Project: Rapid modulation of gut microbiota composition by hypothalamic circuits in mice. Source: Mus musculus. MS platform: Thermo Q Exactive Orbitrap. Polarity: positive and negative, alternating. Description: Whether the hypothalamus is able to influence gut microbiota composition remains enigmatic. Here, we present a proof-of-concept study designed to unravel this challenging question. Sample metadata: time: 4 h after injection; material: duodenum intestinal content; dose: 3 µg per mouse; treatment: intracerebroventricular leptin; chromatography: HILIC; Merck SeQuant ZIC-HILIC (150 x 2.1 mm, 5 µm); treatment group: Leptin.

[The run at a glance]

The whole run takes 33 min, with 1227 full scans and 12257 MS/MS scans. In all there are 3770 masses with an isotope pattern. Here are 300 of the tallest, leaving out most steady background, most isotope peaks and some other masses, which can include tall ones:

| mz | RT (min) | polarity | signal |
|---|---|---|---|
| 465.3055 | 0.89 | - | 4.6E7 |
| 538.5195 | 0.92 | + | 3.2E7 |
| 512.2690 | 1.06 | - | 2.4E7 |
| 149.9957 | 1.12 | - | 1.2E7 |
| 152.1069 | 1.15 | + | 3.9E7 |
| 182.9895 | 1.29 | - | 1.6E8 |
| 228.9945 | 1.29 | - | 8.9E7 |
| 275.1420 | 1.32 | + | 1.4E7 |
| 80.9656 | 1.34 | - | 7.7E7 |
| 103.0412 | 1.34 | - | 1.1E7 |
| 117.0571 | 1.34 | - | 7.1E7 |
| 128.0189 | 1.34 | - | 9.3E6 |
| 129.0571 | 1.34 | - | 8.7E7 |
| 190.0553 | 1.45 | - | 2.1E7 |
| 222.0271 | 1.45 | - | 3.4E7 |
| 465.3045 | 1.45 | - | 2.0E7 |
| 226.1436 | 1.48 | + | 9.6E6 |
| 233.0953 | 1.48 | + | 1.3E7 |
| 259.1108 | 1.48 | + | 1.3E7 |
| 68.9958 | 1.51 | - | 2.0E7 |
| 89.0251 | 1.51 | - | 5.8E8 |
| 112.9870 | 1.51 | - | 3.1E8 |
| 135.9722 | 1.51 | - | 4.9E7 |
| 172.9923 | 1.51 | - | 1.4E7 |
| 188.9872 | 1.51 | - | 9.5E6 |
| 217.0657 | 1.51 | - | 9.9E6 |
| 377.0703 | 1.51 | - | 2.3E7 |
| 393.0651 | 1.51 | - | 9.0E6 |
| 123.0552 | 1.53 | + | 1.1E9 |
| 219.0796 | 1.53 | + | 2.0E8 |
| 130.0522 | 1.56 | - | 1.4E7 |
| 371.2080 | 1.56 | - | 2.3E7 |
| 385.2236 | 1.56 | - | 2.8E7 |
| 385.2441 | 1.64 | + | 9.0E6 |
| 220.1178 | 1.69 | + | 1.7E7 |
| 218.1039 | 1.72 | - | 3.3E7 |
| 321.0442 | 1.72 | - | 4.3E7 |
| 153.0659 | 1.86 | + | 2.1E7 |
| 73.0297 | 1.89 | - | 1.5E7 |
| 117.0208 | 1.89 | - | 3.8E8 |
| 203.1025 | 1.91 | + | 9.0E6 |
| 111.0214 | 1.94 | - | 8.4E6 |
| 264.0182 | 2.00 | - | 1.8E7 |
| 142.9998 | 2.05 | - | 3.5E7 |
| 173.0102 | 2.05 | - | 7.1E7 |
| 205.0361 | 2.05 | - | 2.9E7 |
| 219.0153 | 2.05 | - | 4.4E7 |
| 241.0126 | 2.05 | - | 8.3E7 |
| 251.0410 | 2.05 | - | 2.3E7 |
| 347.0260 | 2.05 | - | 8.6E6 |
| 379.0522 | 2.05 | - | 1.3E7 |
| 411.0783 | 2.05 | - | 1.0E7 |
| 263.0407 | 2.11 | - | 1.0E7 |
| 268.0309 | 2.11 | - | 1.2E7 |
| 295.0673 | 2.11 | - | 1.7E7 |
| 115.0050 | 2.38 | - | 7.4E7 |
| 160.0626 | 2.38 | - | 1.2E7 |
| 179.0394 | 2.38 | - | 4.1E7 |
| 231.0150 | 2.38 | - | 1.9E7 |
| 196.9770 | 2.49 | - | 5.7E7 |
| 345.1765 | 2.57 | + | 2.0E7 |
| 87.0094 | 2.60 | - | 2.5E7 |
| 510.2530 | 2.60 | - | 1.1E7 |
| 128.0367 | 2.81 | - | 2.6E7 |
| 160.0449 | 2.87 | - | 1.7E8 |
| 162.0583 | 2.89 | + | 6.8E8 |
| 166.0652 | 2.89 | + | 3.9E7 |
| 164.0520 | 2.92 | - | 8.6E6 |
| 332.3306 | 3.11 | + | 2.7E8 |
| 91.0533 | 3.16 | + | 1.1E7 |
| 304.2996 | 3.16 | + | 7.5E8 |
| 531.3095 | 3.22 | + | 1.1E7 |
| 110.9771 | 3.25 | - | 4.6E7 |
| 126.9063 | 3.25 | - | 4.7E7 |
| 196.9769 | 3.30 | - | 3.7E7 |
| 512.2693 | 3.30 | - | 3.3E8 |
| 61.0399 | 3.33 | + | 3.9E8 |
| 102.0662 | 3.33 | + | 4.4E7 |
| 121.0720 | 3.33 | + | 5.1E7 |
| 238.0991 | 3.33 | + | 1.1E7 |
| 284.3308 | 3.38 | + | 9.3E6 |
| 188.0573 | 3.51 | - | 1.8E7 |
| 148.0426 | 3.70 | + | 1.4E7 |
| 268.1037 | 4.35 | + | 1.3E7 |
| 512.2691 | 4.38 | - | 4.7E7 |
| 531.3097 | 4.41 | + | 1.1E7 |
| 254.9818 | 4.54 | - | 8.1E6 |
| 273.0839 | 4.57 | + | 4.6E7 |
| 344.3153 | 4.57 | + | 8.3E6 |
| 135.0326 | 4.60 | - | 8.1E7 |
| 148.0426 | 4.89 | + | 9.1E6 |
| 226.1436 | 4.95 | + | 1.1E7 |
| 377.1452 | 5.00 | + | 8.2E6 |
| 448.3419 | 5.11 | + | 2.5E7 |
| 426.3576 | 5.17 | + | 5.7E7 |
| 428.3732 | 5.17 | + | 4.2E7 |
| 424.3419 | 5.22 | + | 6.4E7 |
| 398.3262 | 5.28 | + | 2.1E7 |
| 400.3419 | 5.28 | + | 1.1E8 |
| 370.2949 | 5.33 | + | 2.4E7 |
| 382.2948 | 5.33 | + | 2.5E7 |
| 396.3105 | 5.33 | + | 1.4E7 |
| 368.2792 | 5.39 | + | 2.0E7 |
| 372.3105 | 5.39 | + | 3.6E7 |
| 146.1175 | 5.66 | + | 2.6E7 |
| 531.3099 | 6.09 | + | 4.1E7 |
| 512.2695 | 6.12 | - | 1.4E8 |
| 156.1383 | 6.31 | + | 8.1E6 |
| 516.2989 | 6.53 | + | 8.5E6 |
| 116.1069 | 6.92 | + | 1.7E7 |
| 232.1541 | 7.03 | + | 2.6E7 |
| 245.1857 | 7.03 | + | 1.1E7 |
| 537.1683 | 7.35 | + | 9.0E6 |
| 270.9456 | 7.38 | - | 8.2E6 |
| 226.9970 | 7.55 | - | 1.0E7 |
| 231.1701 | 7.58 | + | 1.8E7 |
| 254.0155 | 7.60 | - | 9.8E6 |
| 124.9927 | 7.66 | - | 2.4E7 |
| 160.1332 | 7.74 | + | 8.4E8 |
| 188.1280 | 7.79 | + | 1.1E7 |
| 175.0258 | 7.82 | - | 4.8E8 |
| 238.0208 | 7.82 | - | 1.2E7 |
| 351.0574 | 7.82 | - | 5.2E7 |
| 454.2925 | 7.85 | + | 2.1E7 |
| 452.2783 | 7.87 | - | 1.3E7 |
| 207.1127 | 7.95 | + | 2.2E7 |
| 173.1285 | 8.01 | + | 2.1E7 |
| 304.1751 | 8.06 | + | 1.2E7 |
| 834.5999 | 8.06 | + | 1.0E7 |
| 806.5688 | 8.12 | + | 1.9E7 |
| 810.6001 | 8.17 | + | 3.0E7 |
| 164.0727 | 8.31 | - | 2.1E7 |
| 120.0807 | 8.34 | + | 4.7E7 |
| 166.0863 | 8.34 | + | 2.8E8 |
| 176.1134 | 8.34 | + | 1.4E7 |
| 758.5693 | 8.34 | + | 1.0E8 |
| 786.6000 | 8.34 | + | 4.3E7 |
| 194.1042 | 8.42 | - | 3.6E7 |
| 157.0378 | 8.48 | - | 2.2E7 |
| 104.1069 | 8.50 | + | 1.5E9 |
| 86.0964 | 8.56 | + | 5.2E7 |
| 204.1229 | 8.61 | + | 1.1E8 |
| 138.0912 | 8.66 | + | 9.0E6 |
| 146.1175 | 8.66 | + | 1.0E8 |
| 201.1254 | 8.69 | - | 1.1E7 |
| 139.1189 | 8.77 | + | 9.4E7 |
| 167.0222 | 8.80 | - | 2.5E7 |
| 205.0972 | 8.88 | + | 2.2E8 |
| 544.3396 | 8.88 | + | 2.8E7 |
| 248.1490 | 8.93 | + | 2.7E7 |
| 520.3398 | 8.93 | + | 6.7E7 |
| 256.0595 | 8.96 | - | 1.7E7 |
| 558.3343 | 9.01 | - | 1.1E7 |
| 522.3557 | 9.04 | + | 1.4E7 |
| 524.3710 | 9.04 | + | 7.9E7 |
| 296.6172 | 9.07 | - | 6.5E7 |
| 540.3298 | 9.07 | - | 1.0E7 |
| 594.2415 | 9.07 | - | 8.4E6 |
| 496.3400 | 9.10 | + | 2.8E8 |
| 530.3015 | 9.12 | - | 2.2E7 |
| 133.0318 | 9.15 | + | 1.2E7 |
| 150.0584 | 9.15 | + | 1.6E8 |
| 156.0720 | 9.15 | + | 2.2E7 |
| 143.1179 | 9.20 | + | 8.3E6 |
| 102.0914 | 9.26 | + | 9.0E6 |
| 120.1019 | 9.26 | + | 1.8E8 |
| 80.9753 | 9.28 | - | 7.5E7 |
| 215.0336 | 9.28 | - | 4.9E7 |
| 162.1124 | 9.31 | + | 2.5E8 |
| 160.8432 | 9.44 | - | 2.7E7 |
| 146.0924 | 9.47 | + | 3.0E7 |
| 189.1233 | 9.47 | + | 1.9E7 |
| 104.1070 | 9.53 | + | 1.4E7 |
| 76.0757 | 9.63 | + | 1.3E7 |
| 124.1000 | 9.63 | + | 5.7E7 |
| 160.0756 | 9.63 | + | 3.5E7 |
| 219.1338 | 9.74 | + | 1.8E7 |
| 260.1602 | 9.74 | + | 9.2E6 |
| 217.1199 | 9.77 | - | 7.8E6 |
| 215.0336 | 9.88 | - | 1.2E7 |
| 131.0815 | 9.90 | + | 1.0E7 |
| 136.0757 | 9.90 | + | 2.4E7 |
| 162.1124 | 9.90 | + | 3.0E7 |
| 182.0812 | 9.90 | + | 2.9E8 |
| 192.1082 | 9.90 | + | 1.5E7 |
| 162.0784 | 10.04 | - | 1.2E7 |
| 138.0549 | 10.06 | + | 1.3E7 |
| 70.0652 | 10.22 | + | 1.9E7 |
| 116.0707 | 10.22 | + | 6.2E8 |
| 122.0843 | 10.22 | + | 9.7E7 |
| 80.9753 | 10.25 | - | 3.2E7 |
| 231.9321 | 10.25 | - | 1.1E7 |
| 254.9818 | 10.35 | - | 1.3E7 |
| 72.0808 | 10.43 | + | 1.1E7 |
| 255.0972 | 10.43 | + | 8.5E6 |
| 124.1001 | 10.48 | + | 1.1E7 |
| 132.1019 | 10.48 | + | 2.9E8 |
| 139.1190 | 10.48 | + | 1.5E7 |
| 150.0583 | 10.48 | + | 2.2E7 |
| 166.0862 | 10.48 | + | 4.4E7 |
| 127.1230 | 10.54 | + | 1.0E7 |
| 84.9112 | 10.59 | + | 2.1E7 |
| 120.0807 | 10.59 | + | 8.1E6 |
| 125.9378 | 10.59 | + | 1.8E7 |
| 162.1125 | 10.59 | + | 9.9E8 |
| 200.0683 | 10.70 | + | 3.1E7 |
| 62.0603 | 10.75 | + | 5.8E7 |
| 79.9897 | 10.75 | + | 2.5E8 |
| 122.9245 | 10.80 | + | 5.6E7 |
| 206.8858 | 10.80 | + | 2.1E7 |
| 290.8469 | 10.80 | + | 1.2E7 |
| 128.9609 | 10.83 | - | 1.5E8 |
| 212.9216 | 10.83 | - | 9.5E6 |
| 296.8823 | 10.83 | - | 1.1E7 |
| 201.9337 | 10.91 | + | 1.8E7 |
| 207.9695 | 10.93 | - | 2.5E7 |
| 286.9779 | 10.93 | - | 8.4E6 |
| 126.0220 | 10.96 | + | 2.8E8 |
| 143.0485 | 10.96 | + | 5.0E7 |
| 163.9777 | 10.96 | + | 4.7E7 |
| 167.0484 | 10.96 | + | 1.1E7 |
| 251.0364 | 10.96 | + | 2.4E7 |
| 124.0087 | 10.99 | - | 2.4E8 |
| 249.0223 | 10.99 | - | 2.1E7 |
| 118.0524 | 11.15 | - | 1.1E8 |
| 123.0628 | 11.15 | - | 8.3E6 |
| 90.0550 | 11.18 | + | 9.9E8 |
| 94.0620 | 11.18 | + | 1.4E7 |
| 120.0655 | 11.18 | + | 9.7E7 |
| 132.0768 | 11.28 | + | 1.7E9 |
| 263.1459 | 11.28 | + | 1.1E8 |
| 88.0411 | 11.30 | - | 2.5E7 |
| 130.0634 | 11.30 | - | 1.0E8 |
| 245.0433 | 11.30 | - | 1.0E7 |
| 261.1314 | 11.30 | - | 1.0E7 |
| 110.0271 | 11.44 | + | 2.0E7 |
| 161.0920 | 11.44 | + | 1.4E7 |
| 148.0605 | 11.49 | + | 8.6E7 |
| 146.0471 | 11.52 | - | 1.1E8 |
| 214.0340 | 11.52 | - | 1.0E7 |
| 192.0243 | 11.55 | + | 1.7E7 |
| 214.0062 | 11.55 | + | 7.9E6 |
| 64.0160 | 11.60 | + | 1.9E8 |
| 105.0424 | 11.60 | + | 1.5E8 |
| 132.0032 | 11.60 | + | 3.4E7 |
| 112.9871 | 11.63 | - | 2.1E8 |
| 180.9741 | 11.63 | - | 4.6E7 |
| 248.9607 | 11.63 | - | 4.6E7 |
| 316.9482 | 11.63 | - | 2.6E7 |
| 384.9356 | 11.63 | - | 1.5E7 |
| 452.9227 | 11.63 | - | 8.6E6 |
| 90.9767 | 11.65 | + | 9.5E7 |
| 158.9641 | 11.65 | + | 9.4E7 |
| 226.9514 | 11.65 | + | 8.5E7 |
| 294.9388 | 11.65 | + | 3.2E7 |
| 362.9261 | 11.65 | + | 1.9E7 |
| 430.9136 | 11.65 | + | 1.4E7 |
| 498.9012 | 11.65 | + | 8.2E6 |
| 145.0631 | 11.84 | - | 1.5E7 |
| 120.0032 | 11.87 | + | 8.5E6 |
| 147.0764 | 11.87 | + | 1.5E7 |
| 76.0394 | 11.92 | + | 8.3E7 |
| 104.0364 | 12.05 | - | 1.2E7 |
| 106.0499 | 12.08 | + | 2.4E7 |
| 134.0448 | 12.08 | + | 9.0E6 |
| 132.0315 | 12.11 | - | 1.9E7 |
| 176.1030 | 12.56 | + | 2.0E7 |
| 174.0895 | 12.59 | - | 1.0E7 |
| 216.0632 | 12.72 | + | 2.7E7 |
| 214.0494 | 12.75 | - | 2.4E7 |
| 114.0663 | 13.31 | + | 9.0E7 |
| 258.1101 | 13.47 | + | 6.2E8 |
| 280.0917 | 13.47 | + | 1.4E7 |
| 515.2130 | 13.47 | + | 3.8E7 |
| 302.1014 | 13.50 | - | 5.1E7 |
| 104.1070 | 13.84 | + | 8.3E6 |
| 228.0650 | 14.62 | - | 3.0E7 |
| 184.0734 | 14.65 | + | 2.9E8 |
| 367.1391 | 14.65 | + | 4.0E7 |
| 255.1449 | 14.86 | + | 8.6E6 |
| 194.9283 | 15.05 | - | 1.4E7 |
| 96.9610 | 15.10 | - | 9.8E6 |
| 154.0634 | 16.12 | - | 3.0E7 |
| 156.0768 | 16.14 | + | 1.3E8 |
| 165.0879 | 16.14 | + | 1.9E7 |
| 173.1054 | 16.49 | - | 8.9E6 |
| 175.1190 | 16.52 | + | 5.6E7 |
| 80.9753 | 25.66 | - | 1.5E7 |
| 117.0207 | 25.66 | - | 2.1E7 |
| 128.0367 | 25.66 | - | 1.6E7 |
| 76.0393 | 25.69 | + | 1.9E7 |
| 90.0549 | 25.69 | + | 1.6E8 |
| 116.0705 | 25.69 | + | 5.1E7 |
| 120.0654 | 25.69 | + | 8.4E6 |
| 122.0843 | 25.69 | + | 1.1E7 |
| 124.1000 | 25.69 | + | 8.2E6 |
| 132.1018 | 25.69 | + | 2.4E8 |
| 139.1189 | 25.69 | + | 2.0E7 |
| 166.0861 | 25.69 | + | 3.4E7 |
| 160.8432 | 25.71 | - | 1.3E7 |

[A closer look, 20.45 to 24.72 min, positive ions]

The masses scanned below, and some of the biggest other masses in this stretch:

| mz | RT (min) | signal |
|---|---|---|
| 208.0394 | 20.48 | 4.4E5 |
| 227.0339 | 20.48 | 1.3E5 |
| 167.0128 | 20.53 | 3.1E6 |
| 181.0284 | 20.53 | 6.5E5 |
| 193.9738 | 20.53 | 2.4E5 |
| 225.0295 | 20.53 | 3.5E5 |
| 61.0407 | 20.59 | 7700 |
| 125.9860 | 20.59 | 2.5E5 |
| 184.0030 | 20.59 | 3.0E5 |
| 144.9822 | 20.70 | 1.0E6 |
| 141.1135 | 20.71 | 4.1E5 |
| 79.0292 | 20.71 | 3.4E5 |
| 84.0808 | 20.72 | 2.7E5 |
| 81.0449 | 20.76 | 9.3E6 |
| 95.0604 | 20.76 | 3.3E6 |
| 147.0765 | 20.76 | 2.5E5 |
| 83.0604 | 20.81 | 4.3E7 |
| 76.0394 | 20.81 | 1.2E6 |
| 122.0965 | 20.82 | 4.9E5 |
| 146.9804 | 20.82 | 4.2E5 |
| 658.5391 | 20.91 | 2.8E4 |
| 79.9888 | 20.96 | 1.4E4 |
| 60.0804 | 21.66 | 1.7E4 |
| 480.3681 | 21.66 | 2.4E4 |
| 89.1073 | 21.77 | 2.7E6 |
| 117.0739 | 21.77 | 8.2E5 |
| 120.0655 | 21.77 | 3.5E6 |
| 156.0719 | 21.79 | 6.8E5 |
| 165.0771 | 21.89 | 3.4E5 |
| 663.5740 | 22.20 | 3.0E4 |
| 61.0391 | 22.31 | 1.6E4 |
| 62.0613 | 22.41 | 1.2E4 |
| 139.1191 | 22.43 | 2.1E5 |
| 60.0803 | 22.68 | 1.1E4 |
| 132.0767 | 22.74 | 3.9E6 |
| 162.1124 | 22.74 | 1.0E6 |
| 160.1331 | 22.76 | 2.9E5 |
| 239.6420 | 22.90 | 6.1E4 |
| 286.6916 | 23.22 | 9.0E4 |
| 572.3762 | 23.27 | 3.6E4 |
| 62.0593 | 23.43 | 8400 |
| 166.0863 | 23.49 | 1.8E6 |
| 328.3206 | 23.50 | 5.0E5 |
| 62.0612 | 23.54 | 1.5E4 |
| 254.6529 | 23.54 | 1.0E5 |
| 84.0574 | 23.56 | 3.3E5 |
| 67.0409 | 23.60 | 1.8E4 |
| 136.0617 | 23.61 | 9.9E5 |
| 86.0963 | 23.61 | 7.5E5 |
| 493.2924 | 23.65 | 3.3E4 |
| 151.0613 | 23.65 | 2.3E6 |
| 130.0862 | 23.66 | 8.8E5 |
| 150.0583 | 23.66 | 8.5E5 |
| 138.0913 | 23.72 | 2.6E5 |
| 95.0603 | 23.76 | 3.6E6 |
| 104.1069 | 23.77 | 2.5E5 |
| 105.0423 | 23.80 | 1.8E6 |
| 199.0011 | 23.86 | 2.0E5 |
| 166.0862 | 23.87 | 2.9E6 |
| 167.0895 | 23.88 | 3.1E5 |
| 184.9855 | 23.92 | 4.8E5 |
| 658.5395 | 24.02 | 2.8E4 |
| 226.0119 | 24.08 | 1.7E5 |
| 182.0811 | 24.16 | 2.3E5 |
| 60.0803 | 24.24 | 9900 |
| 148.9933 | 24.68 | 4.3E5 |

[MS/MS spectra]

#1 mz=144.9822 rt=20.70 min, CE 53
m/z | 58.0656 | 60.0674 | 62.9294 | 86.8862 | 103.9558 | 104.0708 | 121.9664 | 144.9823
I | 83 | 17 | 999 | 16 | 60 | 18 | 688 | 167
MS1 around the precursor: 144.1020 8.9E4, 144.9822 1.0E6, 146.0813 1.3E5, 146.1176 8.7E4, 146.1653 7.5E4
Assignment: Reads as inorganic or metal-containing ion. Estimated probability 0.80.

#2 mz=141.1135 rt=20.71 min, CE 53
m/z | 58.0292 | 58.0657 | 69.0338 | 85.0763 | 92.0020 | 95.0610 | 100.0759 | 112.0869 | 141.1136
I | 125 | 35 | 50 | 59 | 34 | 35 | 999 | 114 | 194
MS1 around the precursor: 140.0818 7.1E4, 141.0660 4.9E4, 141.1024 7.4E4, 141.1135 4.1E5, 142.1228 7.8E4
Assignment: Composition C6H13N4+; not identified further.

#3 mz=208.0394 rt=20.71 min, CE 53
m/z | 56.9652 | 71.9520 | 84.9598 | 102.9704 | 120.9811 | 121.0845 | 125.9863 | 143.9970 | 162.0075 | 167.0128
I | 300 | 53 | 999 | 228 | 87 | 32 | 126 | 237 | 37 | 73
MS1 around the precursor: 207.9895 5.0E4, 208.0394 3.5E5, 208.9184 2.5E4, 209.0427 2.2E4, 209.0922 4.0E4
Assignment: Reads as inorganic or metal-containing ion. Estimated probability 0.80.

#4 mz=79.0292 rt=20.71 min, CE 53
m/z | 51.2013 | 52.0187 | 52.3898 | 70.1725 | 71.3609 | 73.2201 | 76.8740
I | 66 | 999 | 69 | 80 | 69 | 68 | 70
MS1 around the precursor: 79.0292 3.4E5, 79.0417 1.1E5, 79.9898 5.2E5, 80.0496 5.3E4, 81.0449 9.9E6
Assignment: Ion C4H3N2+, likely [M+H]+ of C4H2N2; structure open. A better scan would help confirm this. Estimated probability 0.87.
Ranked candidates for C4H2N2 [M+H]+: 0.33 fumaronitrile, N#CC=CC#N; 0.67 not listed
Peak formulas, by exact mass: 52.0187 C3H2N+

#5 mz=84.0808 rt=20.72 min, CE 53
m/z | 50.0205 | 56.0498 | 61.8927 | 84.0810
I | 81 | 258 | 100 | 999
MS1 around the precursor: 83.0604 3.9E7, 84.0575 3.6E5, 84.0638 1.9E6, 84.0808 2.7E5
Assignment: Ion C5H10N+, likely [M+H]+ of C5H9N; structure open. Estimated probability 0.77. The spectrum may be mixed.
Ranked candidates for C5H9N [M+H]+: 0.17 Pentanenitrile, CCCCC#N; 0.04 2-Methylbutyronitrile, CCC(C)C#N; 0.79 not listed
Peak formulas, by exact mass: 84.0810 precursor; 56.0498 C3H6N+

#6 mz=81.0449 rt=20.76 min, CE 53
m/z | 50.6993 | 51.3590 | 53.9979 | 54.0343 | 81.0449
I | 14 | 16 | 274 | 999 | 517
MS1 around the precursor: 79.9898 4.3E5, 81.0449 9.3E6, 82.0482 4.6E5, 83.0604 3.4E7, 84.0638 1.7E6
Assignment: Ion C4H5N2+, likely [M+H]+ of C4H4N2; structure open. Estimated probability 0.88.
Ranked candidates for C4H4N2 [M+H]+: 0.15 Pyrimidine, c1cncnc1; 0.07 Pyridazine, c1ccnnc1; 0.07 Pyrazine, c1cnccn1; 0.71 not listed
Peak formulas, by exact mass: 81.0449 precursor; 54.0343 C3H4N+

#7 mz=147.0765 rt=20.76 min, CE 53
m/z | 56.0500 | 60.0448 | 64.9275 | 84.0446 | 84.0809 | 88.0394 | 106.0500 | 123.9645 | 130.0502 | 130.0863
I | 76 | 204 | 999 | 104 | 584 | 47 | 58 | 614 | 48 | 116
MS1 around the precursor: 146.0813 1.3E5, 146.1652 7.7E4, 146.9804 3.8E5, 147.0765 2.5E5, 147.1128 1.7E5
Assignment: Composition C5H11N2O3+; not identified further. Much of the strong signal is not assigned to this ion. The spectrum may be mixed.

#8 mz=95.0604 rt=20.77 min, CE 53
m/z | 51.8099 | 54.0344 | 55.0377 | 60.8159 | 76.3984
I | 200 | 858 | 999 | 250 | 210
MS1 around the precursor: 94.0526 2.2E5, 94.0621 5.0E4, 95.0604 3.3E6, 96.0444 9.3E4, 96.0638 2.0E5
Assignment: Composition C5H7N2+; not identified further. Much of the strong signal is not assigned to this ion.

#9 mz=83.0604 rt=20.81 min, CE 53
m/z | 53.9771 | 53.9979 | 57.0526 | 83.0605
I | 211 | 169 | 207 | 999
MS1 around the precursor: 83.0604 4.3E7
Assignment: Ion formula probably C4H7N2+.

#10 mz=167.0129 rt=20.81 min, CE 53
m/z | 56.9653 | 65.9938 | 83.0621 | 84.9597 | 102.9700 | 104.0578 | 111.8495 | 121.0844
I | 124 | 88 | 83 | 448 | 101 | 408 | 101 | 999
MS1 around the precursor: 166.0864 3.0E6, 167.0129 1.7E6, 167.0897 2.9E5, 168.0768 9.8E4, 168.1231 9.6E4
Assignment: Reads as inorganic or metal-containing ion. A better scan would help confirm this. Estimated probability 0.78.

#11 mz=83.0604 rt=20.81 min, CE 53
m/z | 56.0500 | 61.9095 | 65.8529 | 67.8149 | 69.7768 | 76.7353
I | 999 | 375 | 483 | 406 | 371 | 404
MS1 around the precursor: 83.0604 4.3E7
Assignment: Ion C4H7N2+, likely [M+H]+ of C4H6N2; structure open. Much of the strong signal is not assigned to this ion.

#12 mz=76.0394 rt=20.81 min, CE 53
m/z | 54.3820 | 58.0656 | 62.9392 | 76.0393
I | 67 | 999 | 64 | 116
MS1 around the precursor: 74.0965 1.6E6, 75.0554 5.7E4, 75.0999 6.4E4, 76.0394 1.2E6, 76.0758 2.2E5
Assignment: Composition C2H6NO2+; not identified further. A better scan would help confirm this. Much of the strong signal is not assigned to this ion.

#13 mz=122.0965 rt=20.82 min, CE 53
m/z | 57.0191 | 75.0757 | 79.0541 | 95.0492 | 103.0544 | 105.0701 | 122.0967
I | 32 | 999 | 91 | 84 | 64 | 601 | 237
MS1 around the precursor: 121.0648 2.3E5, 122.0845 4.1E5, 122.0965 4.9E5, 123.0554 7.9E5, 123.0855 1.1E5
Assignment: Composition C8H12N+; not identified further. Much of the strong signal is not assigned to this ion. The spectrum may be mixed.

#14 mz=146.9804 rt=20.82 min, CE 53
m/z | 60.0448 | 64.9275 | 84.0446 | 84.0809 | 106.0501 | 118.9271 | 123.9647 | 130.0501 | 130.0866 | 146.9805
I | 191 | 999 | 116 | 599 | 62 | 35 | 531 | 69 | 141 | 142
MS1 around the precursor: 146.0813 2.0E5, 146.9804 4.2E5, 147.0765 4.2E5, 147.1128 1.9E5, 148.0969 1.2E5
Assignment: Reads as inorganic or metal-containing ion. Estimated probability 0.80. The spectrum may be mixed.

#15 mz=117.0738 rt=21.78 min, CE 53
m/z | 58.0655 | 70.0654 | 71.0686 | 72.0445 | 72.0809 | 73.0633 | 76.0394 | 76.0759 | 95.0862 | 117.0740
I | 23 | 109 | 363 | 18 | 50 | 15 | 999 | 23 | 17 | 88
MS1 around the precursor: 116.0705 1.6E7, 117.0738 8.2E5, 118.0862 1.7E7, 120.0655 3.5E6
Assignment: [M+H]+ of C5H9NO2; best candidate, uncertain: Proline, O=C(O)C1CCCN1. The selected precursor is its M+1 isotope peak. Estimated probability 0.70.

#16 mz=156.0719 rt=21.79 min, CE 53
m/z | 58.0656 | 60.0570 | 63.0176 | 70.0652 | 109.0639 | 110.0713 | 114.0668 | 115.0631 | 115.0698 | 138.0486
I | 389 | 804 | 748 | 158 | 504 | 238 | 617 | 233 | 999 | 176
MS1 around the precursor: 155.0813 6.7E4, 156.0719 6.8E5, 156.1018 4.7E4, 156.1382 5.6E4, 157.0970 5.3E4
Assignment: Not annotated.

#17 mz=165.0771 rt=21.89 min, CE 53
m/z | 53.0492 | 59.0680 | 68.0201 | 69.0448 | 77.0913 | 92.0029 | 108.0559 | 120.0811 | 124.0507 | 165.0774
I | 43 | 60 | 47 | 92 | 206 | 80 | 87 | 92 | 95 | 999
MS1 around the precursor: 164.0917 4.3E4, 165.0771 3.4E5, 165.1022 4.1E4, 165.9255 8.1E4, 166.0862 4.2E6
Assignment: Composition C7H9N4O+; not identified further. A better scan would help confirm this.

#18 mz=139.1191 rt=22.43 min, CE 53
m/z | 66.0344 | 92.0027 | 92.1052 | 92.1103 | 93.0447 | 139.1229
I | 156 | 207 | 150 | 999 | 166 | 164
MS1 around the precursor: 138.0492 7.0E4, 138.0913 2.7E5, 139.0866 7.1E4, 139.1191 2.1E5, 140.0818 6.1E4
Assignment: Unknown.

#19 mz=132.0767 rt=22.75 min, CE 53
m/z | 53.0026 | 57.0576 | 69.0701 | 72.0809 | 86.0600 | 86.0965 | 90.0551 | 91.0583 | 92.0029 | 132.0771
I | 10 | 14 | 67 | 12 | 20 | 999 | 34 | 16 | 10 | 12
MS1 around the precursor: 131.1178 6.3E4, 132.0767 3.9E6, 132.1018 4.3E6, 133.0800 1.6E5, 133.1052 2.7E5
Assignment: Composition C4H10N3O2+; not identified further. Much of the strong signal is not assigned to this ion. The spectrum may be mixed.

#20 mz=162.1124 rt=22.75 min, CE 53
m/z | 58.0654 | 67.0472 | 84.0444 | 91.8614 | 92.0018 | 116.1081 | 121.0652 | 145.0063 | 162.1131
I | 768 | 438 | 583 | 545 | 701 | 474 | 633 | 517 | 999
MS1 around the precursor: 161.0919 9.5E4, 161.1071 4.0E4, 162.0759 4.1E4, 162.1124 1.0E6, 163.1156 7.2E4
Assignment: Ion formula probably C7H16NO3+. Much of the strong signal is not assigned to this ion.

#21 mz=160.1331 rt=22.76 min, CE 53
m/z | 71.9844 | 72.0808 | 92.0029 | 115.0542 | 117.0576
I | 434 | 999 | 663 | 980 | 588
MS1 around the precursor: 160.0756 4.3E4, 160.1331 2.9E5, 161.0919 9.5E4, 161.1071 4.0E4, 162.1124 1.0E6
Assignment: Ion formula probably C8H18NO2+.

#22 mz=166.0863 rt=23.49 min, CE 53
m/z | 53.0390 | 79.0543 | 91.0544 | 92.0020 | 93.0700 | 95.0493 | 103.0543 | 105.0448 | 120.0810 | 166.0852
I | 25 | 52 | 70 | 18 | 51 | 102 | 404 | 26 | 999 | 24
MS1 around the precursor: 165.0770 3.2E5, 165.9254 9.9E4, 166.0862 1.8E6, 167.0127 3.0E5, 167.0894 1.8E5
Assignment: Neutral formula C9H11NO2 ([M+H]+); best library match Phenylalanine, SMILES NC(Cc1ccccc1)C(=O)O. (Carboxylic acids and derivatives).
Peak formulas, by exact mass: 166.0852 precursor; 120.0810 C8H10N+ phenylalanine immonium; 103.0543 C8H7+; 95.0493 C6H7O+; 93.0700 C7H9+ (*Cc1ccccc1); 91.0544 C7H7+ benzyl/tropylium; 79.0543 C6H7+ (*c1ccccc1); 53.0390 C4H5+

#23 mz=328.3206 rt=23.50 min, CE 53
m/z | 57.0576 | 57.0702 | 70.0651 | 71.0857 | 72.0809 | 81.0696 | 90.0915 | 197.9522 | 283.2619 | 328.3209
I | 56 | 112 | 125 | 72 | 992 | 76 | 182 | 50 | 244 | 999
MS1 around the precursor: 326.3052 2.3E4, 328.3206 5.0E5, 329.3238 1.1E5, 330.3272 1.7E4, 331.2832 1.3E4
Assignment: Ion C20H42NO2+, likely [M+H]+ of C20H41NO2; structure open. Estimated probability 0.96. Class: Fatty Acyls.
Ranked candidates for C20H41NO2 [M+H]+: 0.16 2-(dimethylamino)ethyl hexadecanoate, CCCCCCCCCCCCCCCC(=O)OCCN(C)C; 0.09 1-(dimethylamino)ethyl hexadecanoate, CCCCCCCCCCCCCCCC(=O)OC(C)N(C)C; 0.75 not listed
Peak formulas, by exact mass: 328.3209 precursor; 90.0915 C4H12NO+; 81.0696 C6H9+; 72.0809 C4H10N+; 71.0857 C5H11+; 70.0651 C4H8N+; 57.0702 C4H9+

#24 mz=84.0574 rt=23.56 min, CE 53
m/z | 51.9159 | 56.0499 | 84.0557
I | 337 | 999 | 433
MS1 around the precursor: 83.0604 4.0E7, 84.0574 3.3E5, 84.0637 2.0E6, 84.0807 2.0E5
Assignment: Composition C3H6N3+; not identified further. The spectrum may be mixed.

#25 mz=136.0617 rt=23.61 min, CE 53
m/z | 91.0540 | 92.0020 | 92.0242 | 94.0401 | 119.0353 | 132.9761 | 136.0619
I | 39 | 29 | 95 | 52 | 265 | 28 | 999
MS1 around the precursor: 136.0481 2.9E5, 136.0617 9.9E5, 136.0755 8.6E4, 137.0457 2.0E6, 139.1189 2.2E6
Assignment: Composition C5H6N5+; not identified further. Estimated probability 1.00. Class: Imidazopyrimidines.
Peak formulas, by exact mass: 136.0619 precursor; 119.0353 C5H3N4+; 94.0401 C4H4N3+; 92.0242 C4H2N3+

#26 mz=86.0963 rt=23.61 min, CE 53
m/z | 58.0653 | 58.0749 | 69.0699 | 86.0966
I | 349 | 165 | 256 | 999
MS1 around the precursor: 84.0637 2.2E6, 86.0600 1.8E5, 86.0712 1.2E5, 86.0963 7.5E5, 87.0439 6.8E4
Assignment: Composition C5H12N+; not identified further. Possibly formed in the source. Estimated probability 1.00.
Peak formulas, by exact mass: 86.0966 precursor; 69.0699 C5H9+; 58.0653 C3H8N+

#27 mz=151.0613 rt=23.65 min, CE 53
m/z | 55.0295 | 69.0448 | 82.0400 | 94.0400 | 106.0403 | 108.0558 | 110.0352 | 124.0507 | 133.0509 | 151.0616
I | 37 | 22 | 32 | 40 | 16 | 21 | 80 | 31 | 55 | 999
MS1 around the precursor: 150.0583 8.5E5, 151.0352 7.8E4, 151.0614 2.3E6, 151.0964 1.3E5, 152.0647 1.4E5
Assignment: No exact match. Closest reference: Hypoxanthine, O=c1[nH]cnc2[nH]cnc12 ([M+H]+ 137.0458), shifted by +14.0157 (+CH2). Ion C6H7N4O+, neutral C6H6N4O. The formula is firmer than the structure.
Peak formulas, by exact mass: 151.0616 precursor; 133.0509 C6H5N4+; 124.0507 C5H6N3O+; 110.0352 C4H4N3O+; 108.0558 C5H6N3+; 106.0403 C5H4N3+; 94.0400 C4H4N3+; 82.0400 C3H4N3+; 69.0448 C3H5N2+; 55.0295 C2H3N2+

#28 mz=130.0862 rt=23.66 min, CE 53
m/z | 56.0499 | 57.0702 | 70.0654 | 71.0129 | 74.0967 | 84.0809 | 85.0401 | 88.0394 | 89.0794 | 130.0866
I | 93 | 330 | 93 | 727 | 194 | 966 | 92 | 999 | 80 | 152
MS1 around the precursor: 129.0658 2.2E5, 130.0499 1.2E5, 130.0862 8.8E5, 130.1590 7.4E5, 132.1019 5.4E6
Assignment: Ion C6H12NO2+, likely [M+H]+ of C6H11NO2; structure open. Estimated probability 0.98. Class: Carboxylic acids and derivatives.
Ranked candidates for C6H11NO2 [M+H]+: 0.33 Pipecolic acid, O=C(O)C1CCCCN1; 0.04 2-iminohexanoic acid, CCCCC(=N)C(=O)O; 0.63 not listed
Peak formulas, by exact mass: 130.0866 precursor; 88.0394 C3H6NO2+; 84.0809 C5H10N+; 74.0967 C4H12N+; 71.0129 C3H3O2+; 70.0654 C4H8N+; 57.0702 C4H9+; 56.0499 C3H6N+

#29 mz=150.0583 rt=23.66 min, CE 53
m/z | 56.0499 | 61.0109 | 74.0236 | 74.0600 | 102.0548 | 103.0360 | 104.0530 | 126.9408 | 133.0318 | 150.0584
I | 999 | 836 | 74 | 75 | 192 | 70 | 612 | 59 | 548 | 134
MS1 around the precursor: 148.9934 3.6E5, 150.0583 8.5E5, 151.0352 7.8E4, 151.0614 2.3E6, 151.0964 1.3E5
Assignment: Level 2: Methionine | C5H11NO2S | [M+H]+ | CSCCC(N)C(=O)O. Compound class: Carboxylic acids and derivatives.
Peak formulas, by exact mass: 150.0584 precursor; 133.0318 C5H9O2S+; 104.0530 C4H10NS+; 102.0548 C4H8NO2+; 61.0109 C2H5S+; 56.0499 C3H6N+

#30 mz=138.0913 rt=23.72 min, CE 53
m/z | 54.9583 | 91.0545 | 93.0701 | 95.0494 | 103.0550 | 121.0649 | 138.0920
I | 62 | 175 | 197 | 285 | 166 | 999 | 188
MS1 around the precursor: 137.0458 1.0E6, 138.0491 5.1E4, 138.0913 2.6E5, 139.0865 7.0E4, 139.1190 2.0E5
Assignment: Composition C8H12NO+; not identified further. Estimated probability 1.00. Class: Benzene and substituted derivatives.
Peak formulas, by exact mass: 138.0920 precursor; 121.0649 C8H9O+; 103.0550 C8H7+; 95.0494 C6H7O+; 93.0701 C7H9+; 91.0545 C7H7+

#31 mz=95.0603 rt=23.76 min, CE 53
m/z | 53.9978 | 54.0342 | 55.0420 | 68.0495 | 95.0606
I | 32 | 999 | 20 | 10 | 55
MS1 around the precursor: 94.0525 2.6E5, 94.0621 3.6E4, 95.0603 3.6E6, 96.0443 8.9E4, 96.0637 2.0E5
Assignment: Composition C5H7N2+; not identified further. Estimated probability 1.00.
Peak formulas, by exact mass: 95.0606 precursor; 54.0342 C3H4N+

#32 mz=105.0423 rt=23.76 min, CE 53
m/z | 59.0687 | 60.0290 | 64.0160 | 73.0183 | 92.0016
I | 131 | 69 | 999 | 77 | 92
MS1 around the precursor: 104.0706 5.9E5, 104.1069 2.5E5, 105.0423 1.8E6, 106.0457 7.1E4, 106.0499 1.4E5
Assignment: Composition C4H6N2Na+; not identified further. Another ion of the same compound would help confirm this. Estimated probability 0.98.
Peak formulas, by exact mass: 64.0160 C2H3NNa+

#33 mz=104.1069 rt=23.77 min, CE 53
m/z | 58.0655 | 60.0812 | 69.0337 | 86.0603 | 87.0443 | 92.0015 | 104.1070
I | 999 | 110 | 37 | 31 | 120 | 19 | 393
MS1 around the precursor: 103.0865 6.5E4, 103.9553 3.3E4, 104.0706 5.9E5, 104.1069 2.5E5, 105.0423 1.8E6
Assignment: Composition C5H14NO+; not identified further. Estimated probability 1.00. Class: Organonitrogen compounds.
Peak formulas, by exact mass: 104.1070 precursor; 60.0812 C3H10N+; 58.0655 C3H8N+

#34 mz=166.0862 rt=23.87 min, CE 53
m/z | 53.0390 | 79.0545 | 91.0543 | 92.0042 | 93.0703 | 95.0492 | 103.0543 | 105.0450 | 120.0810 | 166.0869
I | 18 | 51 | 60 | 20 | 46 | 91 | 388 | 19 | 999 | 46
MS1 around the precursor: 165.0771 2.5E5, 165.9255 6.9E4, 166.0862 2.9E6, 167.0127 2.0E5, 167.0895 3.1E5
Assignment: Phenylalanine, C9H11NO2, [M+H]+, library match (level 2). SMILES NC(Cc1ccccc1)C(=O)O. Class: Organic acids and derivatives > Carboxylic acids and derivatives.
Peak formulas, by exact mass: 166.0869 precursor; 120.0810 C8H10N+ phenylalanine immonium; 103.0543 C8H7+; 95.0492 C6H7O+; 93.0703 C7H9+ (*Cc1ccccc1); 91.0543 C7H7+ benzyl/tropylium; 79.0545 C6H7+ (*c1ccccc1); 53.0390 C4H5+

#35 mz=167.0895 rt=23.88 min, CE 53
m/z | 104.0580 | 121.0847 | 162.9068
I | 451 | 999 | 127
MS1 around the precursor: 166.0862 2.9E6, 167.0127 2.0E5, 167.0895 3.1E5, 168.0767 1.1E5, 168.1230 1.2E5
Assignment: Composition C9H12NO2+; not identified further. The selected precursor is its M+1 isotope peak.

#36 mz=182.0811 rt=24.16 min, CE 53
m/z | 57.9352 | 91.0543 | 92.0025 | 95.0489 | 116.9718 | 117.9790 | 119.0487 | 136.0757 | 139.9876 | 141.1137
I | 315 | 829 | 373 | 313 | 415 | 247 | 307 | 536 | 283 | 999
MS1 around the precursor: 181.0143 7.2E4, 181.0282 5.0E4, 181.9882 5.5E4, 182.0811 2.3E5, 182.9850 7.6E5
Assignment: Composition C9H12NO3+; not identified further. Much of the strong signal is not assigned to this ion.

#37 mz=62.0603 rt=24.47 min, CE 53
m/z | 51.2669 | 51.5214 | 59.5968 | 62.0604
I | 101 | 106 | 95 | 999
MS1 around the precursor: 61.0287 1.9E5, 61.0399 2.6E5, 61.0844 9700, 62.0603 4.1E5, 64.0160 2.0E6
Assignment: Composition C2H8NO+; not identified further. Possibly formed in the source.

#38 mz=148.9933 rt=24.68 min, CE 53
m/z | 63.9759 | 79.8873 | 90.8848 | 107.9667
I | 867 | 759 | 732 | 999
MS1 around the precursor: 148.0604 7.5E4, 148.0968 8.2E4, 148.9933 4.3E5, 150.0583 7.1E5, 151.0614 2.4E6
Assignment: Reads as inorganic or metal-containing ion. Estimated probability 0.65.

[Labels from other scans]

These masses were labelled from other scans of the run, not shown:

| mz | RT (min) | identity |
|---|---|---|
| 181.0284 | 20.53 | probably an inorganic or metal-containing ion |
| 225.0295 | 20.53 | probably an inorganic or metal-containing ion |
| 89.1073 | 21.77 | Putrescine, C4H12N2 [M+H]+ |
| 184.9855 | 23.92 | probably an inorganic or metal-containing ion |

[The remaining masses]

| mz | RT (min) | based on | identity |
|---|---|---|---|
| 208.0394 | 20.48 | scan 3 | probably an inorganic or metal-containing ion |
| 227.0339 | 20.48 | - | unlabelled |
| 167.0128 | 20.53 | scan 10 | probably an inorganic or metal-containing ion |
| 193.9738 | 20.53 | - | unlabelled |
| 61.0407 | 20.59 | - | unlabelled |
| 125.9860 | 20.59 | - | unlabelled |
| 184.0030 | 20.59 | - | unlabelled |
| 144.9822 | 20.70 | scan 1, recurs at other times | probably an inorganic or metal-containing ion (perhaps background, or a peak's tail) |
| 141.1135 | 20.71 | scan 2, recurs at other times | probably C6H13N4+ (perhaps background, or a peak's tail) |
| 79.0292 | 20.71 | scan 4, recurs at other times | probably C4H2N2 [M+H]+ (perhaps background, or a peak's tail) |
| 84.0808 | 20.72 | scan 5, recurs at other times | probably C5H9N [M+H]+ (the spectrum may be mixed) (perhaps background, or a peak's tail) |
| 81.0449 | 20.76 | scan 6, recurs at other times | probably C4H4N2 [M+H]+ (perhaps background, or a peak's tail) |
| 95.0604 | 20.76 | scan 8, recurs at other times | probably C5H7N2+ (the spectrum may be mixed) (perhaps background, or a peak's tail) |
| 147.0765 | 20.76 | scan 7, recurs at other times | probably C5H11N2O3+ (the spectrum may be mixed) (perhaps background, or a peak's tail) |
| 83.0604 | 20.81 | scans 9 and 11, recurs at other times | probably C4H6N2 [M+H]+ (the spectrum may be mixed) (perhaps background, or a peak's tail) |
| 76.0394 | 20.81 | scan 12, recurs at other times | probably C2H6NO2+ (the spectrum may be mixed) (perhaps background, or a peak's tail) |
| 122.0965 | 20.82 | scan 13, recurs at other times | probably C8H12N+ (the spectrum may be mixed) (perhaps background, or a peak's tail) |
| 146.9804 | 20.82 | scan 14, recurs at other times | probably an inorganic or metal-containing ion (perhaps background, or a peak's tail) |
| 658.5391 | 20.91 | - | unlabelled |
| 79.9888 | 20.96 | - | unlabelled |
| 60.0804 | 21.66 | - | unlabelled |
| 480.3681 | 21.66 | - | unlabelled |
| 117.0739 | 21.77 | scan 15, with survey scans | probably an isotope peak of 116.0706 |
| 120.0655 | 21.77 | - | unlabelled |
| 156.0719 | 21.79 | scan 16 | unlabelled |
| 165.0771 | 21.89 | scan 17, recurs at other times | probably C7H9N4O+ (perhaps background, or a peak's tail) |
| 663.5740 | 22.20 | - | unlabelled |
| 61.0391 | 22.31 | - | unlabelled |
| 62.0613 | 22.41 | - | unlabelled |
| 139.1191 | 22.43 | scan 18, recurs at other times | unlabelled (perhaps background, or a peak's tail) |
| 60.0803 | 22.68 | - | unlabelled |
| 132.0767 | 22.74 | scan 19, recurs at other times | probably C4H10N3O2+ (the spectrum may be mixed) (perhaps background, or a peak's tail) |
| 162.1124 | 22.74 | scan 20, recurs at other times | tentatively C7H16NO3+ (the spectrum may be mixed) (perhaps background, or a peak's tail) |
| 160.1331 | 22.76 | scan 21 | tentatively C8H18NO2+ |
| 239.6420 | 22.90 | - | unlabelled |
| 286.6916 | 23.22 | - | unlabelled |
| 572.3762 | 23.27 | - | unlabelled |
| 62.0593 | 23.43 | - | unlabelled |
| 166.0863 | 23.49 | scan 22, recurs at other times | putatively Phenylalanine, C9H11NO2 [M+H]+ (perhaps background, or a peak's tail) |
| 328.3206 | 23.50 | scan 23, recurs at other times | probably C20H41NO2 [M+H]+ (perhaps background, or a peak's tail) |
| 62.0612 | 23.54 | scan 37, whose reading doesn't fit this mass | unlabelled |
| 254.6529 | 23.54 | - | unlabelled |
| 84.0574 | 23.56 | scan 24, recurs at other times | probably C3H6N3+ (the spectrum may be mixed) (perhaps background, or a peak's tail) |
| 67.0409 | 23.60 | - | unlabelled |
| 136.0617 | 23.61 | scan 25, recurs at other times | C5H6N5+ (perhaps background, or a peak's tail) |
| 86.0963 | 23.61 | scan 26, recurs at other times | C5H12N+ (perhaps background, or a peak's tail) |
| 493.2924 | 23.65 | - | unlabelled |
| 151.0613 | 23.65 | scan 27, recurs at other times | probably C6H6N4O [M+H]+ (perhaps background, or a peak's tail) |
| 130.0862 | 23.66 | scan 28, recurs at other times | probably C6H11NO2 [M+H]+ (perhaps background, or a peak's tail) |
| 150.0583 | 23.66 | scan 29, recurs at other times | putatively Methionine, C5H11NO2S [M+H]+ (perhaps background, or a peak's tail) |
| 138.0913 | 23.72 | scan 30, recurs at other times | C8H12NO+ (perhaps background, or a peak's tail) |
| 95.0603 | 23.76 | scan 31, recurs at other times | C5H7N2+ (perhaps background, or a peak's tail) |
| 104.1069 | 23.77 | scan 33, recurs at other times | C5H14NO+ (perhaps background, or a peak's tail) |
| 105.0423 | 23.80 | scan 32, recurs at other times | probably C4H6N2Na+ (perhaps background, or a peak's tail) |
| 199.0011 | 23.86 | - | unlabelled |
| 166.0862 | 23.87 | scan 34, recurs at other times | putatively Phenylalanine, C9H11NO2 [M+H]+ (perhaps background, or a peak's tail) |
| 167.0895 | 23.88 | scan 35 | perhaps an isotope peak of C9H12NO2+ |
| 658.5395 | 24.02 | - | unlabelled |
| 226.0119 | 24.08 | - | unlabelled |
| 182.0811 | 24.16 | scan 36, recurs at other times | probably C9H12NO3+ (the spectrum may be mixed) (perhaps background, or a peak's tail) |
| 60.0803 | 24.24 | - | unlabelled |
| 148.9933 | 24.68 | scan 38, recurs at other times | probably an inorganic or metal-containing ion (perhaps background, or a peak's tail) |